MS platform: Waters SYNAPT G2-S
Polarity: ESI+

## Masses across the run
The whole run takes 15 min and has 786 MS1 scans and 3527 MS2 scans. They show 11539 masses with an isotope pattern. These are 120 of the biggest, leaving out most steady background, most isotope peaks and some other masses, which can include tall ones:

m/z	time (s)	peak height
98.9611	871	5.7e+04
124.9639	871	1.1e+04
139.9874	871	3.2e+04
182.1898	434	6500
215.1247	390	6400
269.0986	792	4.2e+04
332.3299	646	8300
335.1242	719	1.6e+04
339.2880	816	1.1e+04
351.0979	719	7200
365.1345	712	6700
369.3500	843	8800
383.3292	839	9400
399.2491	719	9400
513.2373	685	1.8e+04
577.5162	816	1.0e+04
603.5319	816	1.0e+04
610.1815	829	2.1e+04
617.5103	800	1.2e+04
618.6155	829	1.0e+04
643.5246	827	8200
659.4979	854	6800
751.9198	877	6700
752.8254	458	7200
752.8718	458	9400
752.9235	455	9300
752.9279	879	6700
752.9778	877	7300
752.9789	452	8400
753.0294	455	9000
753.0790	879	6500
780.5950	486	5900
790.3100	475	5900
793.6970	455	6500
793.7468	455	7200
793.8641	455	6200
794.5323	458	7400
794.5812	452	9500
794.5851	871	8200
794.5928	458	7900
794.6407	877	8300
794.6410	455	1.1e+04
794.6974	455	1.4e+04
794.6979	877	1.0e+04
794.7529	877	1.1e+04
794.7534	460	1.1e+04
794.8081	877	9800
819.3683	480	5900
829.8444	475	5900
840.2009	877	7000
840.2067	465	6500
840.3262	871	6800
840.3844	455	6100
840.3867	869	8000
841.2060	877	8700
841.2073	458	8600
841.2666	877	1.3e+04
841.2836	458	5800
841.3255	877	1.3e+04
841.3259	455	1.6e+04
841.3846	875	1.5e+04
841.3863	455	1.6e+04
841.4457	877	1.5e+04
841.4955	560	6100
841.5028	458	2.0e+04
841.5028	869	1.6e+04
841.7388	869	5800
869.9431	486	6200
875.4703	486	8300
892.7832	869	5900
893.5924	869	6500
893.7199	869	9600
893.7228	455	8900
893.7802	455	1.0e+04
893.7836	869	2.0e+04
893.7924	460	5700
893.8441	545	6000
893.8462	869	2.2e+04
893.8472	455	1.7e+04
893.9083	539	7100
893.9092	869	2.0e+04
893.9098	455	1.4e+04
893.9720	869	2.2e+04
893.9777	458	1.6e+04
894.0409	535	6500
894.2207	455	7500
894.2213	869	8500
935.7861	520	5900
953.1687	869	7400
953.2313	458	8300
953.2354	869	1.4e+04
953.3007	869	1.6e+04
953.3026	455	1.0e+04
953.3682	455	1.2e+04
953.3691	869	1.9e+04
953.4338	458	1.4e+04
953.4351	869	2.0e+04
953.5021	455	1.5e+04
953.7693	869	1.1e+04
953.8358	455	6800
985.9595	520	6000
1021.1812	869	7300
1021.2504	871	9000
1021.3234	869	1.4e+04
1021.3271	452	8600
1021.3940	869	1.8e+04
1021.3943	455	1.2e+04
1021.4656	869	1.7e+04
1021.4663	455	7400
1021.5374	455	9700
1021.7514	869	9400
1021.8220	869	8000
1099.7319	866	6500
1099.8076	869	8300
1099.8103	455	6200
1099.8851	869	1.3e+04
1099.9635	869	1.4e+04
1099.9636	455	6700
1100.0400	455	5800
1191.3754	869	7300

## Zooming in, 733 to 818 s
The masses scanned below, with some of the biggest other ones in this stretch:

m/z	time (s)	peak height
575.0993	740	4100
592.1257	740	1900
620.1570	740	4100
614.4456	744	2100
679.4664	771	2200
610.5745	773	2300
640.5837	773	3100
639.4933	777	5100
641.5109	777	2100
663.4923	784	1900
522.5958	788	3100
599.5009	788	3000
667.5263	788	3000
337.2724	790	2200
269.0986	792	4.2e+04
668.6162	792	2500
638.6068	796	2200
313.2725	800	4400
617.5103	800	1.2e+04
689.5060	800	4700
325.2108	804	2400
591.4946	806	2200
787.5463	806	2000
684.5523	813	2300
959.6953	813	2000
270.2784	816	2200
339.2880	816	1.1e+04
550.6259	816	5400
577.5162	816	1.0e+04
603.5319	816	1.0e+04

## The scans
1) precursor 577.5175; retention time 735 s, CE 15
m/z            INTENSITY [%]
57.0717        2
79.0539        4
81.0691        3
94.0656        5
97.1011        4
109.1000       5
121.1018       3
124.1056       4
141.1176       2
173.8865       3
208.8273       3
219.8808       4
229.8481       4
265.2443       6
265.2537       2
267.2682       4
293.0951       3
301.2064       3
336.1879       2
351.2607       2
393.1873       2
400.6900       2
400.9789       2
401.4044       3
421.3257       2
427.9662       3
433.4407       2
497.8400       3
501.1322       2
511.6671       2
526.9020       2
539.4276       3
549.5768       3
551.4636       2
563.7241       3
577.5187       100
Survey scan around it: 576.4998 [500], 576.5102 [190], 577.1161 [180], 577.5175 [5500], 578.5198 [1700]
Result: Ion formula probably C37H69O4+. This scan alone may not settle the call.

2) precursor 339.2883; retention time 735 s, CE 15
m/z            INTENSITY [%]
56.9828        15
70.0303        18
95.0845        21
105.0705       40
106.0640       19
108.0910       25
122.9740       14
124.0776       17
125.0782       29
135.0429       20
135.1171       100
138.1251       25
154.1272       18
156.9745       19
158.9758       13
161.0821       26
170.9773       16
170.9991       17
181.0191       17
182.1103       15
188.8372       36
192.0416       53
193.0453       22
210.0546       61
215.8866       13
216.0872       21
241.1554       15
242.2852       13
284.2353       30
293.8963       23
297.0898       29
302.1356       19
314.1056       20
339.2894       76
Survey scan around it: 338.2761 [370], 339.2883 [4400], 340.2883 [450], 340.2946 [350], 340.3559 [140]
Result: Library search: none. No formula scored well.

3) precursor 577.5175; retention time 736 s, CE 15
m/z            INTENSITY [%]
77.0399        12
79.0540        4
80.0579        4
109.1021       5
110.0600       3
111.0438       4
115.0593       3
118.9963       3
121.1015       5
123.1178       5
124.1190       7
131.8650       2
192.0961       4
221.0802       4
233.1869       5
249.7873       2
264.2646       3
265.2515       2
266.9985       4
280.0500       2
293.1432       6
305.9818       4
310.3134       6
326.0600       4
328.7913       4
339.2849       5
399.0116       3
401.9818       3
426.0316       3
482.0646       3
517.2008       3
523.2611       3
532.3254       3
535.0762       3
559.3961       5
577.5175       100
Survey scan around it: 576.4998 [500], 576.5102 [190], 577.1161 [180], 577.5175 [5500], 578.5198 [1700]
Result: Ion formula probably C37H69O4+. This scan alone may not settle the call.

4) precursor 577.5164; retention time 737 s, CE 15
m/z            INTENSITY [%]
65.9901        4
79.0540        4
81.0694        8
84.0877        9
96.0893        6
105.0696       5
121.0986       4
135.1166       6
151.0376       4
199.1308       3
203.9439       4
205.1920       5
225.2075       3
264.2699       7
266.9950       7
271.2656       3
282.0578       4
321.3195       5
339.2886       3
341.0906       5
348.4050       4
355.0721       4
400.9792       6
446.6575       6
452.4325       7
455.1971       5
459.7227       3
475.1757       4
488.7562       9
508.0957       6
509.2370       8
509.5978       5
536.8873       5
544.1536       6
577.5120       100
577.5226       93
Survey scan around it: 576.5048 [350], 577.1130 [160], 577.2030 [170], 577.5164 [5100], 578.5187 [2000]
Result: Ion formula probably C37H69O4+. This scan alone may not settle the call.

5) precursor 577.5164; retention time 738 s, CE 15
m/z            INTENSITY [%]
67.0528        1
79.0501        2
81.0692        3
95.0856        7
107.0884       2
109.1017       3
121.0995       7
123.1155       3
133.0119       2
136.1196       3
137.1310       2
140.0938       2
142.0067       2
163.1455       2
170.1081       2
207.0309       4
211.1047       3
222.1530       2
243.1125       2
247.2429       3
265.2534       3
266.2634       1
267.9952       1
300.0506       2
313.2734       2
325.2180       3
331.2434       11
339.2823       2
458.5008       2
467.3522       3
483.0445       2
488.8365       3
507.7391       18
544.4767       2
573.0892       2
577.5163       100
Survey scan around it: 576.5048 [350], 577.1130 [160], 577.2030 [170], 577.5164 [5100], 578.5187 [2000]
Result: Ion formula probably C37H69O4+. This scan alone may not settle the call.

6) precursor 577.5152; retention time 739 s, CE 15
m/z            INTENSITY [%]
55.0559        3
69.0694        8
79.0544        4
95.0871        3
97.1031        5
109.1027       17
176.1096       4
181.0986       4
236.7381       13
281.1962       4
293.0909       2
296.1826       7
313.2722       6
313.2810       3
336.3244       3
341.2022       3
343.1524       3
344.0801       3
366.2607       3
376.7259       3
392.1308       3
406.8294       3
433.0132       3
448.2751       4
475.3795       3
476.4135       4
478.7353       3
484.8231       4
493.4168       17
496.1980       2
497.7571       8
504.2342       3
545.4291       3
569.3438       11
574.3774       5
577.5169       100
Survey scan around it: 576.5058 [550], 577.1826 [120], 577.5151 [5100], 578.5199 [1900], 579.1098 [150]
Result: Ion formula probably C37H69O4+. This scan alone may not settle the call.

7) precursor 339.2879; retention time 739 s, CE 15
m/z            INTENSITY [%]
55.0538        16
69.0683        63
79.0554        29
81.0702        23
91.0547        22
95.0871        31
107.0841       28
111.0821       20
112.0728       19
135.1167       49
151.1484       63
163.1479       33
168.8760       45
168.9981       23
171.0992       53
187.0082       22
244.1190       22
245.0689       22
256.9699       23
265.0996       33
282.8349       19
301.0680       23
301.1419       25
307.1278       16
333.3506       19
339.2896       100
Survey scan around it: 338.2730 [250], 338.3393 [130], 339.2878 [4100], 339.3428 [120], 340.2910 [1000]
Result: Appears at about the same time as scan 4, which has this ion among its fragments, so it may be a piece broken off in the ion source. Going by this scan only: Ion formula probably C21H39O3+. Confidence 0.69.
Peak assignments:
55.0538: C4H7+
69.0683: C5H9+
79.0554: C6H7+
81.0702: C6H9+
91.0547: C7H7+
107.0841: C8H11+
135.1167: C10H15+
151.1484: C11H19+ (loss of C10H20O3)
163.1479: C12H19+ (loss of C9H20O3)
171.0992: C9H15O3+ (loss of C12H24)
339.2896: C21H39O3+ (precursor)

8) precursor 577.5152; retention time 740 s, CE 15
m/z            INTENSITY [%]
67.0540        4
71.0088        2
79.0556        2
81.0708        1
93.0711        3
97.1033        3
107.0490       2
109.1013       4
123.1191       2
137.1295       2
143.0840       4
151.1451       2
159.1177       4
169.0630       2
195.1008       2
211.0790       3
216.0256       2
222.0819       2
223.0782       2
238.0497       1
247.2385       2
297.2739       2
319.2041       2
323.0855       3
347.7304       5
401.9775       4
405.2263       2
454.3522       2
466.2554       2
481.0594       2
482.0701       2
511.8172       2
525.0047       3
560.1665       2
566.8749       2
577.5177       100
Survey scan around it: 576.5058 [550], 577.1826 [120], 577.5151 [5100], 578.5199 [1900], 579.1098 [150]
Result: Ion formula probably C37H69O4+. This scan alone may not settle the call.

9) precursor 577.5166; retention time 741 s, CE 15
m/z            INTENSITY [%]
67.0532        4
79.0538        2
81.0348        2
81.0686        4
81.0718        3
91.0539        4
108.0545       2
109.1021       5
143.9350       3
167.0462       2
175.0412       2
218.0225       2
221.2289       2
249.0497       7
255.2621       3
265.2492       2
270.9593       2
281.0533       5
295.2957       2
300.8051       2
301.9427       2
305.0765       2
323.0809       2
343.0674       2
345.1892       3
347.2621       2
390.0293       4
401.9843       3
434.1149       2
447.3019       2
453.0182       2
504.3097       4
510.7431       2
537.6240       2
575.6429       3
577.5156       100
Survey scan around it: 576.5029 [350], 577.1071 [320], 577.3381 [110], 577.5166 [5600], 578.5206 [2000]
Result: Ion formula probably C37H69O4+. This scan alone may not settle the call.

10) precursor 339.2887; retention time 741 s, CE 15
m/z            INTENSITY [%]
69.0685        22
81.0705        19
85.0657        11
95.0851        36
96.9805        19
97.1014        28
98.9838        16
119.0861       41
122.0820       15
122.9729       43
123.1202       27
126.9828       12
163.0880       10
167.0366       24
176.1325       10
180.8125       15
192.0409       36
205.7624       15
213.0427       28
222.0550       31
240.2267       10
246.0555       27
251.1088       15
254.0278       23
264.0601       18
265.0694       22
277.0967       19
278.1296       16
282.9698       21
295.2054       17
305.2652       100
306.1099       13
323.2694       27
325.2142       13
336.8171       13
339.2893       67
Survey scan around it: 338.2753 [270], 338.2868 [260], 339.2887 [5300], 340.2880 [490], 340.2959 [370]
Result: Elutes with scan 4, whose fragments include this mass, so it may be a piece broken off in the ion source. Without that clue: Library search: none. No formula scored well.

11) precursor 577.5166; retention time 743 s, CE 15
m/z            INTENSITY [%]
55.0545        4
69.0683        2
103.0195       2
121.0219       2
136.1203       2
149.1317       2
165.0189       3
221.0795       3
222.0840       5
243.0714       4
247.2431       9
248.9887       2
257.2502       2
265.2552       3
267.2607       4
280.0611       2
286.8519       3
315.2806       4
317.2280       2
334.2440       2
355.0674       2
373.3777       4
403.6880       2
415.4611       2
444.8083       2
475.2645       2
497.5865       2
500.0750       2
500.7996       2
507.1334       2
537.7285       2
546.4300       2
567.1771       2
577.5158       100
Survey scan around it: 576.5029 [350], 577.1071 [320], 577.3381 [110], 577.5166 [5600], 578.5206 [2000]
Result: Ion formula probably C37H69O4+.

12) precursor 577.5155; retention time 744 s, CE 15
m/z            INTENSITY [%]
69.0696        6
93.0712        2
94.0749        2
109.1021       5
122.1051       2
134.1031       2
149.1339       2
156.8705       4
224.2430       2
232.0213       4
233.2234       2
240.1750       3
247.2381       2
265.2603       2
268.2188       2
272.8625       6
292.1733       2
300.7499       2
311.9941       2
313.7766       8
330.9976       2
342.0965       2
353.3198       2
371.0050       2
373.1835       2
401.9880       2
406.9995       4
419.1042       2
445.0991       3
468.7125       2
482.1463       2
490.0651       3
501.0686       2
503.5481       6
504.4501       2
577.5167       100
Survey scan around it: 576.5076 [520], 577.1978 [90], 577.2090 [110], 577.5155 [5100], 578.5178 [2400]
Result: Ion formula probably C37H69O4+. This scan alone may not settle the call.

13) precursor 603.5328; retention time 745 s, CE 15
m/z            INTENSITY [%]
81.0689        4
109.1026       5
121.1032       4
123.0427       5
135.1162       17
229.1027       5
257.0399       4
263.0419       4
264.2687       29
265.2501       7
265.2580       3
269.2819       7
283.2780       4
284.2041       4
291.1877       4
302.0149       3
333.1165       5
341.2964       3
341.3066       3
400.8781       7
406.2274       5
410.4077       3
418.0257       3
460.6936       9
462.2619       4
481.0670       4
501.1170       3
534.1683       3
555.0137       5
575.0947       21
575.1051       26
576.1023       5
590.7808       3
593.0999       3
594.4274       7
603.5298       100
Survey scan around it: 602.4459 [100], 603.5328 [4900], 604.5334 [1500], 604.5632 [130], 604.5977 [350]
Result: Ion formula probably C39H71O4+.

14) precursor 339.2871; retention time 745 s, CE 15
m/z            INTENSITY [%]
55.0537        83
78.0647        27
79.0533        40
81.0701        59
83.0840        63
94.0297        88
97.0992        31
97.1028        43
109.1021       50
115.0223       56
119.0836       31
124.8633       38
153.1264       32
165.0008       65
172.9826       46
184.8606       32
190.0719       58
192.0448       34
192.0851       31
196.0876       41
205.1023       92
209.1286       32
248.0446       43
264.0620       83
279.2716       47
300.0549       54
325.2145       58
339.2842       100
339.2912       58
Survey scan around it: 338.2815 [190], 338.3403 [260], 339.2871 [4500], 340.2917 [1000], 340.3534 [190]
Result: Comes out with scan 4, whose fragments include this mass, so it may be a piece formed before the scan. From this scan alone: Ion formula probably C21H39O3+. The call may need more than this one scan. Some main peaks are unassigned, so the spectrum may be mixed.

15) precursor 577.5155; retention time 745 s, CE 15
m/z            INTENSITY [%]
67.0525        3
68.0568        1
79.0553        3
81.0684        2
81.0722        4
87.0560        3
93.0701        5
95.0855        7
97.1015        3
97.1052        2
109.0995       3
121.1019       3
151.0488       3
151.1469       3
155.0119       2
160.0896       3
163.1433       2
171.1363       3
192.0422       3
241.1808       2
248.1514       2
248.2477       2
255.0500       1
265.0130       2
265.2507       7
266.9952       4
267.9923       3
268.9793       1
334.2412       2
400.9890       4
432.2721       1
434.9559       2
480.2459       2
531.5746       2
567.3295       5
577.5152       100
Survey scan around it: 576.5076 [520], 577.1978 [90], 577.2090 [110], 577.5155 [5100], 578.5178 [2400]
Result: Ion formula probably C37H69O4+. This scan alone may not settle the call.

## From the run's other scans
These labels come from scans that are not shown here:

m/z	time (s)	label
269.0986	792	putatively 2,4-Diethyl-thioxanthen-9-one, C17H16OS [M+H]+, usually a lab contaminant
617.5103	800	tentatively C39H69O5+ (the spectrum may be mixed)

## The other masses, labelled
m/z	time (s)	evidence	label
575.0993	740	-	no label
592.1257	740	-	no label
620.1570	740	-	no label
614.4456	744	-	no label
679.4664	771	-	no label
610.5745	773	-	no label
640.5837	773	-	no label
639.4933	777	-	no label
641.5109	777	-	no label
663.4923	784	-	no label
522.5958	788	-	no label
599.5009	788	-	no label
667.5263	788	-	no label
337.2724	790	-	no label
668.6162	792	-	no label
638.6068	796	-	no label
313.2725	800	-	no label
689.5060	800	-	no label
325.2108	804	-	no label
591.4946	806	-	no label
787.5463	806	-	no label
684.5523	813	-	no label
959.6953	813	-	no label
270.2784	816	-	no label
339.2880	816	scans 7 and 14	tentatively C21H39O3+
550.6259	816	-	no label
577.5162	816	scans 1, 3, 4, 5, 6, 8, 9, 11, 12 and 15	tentatively C37H69O4+
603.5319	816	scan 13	tentatively C39H71O4+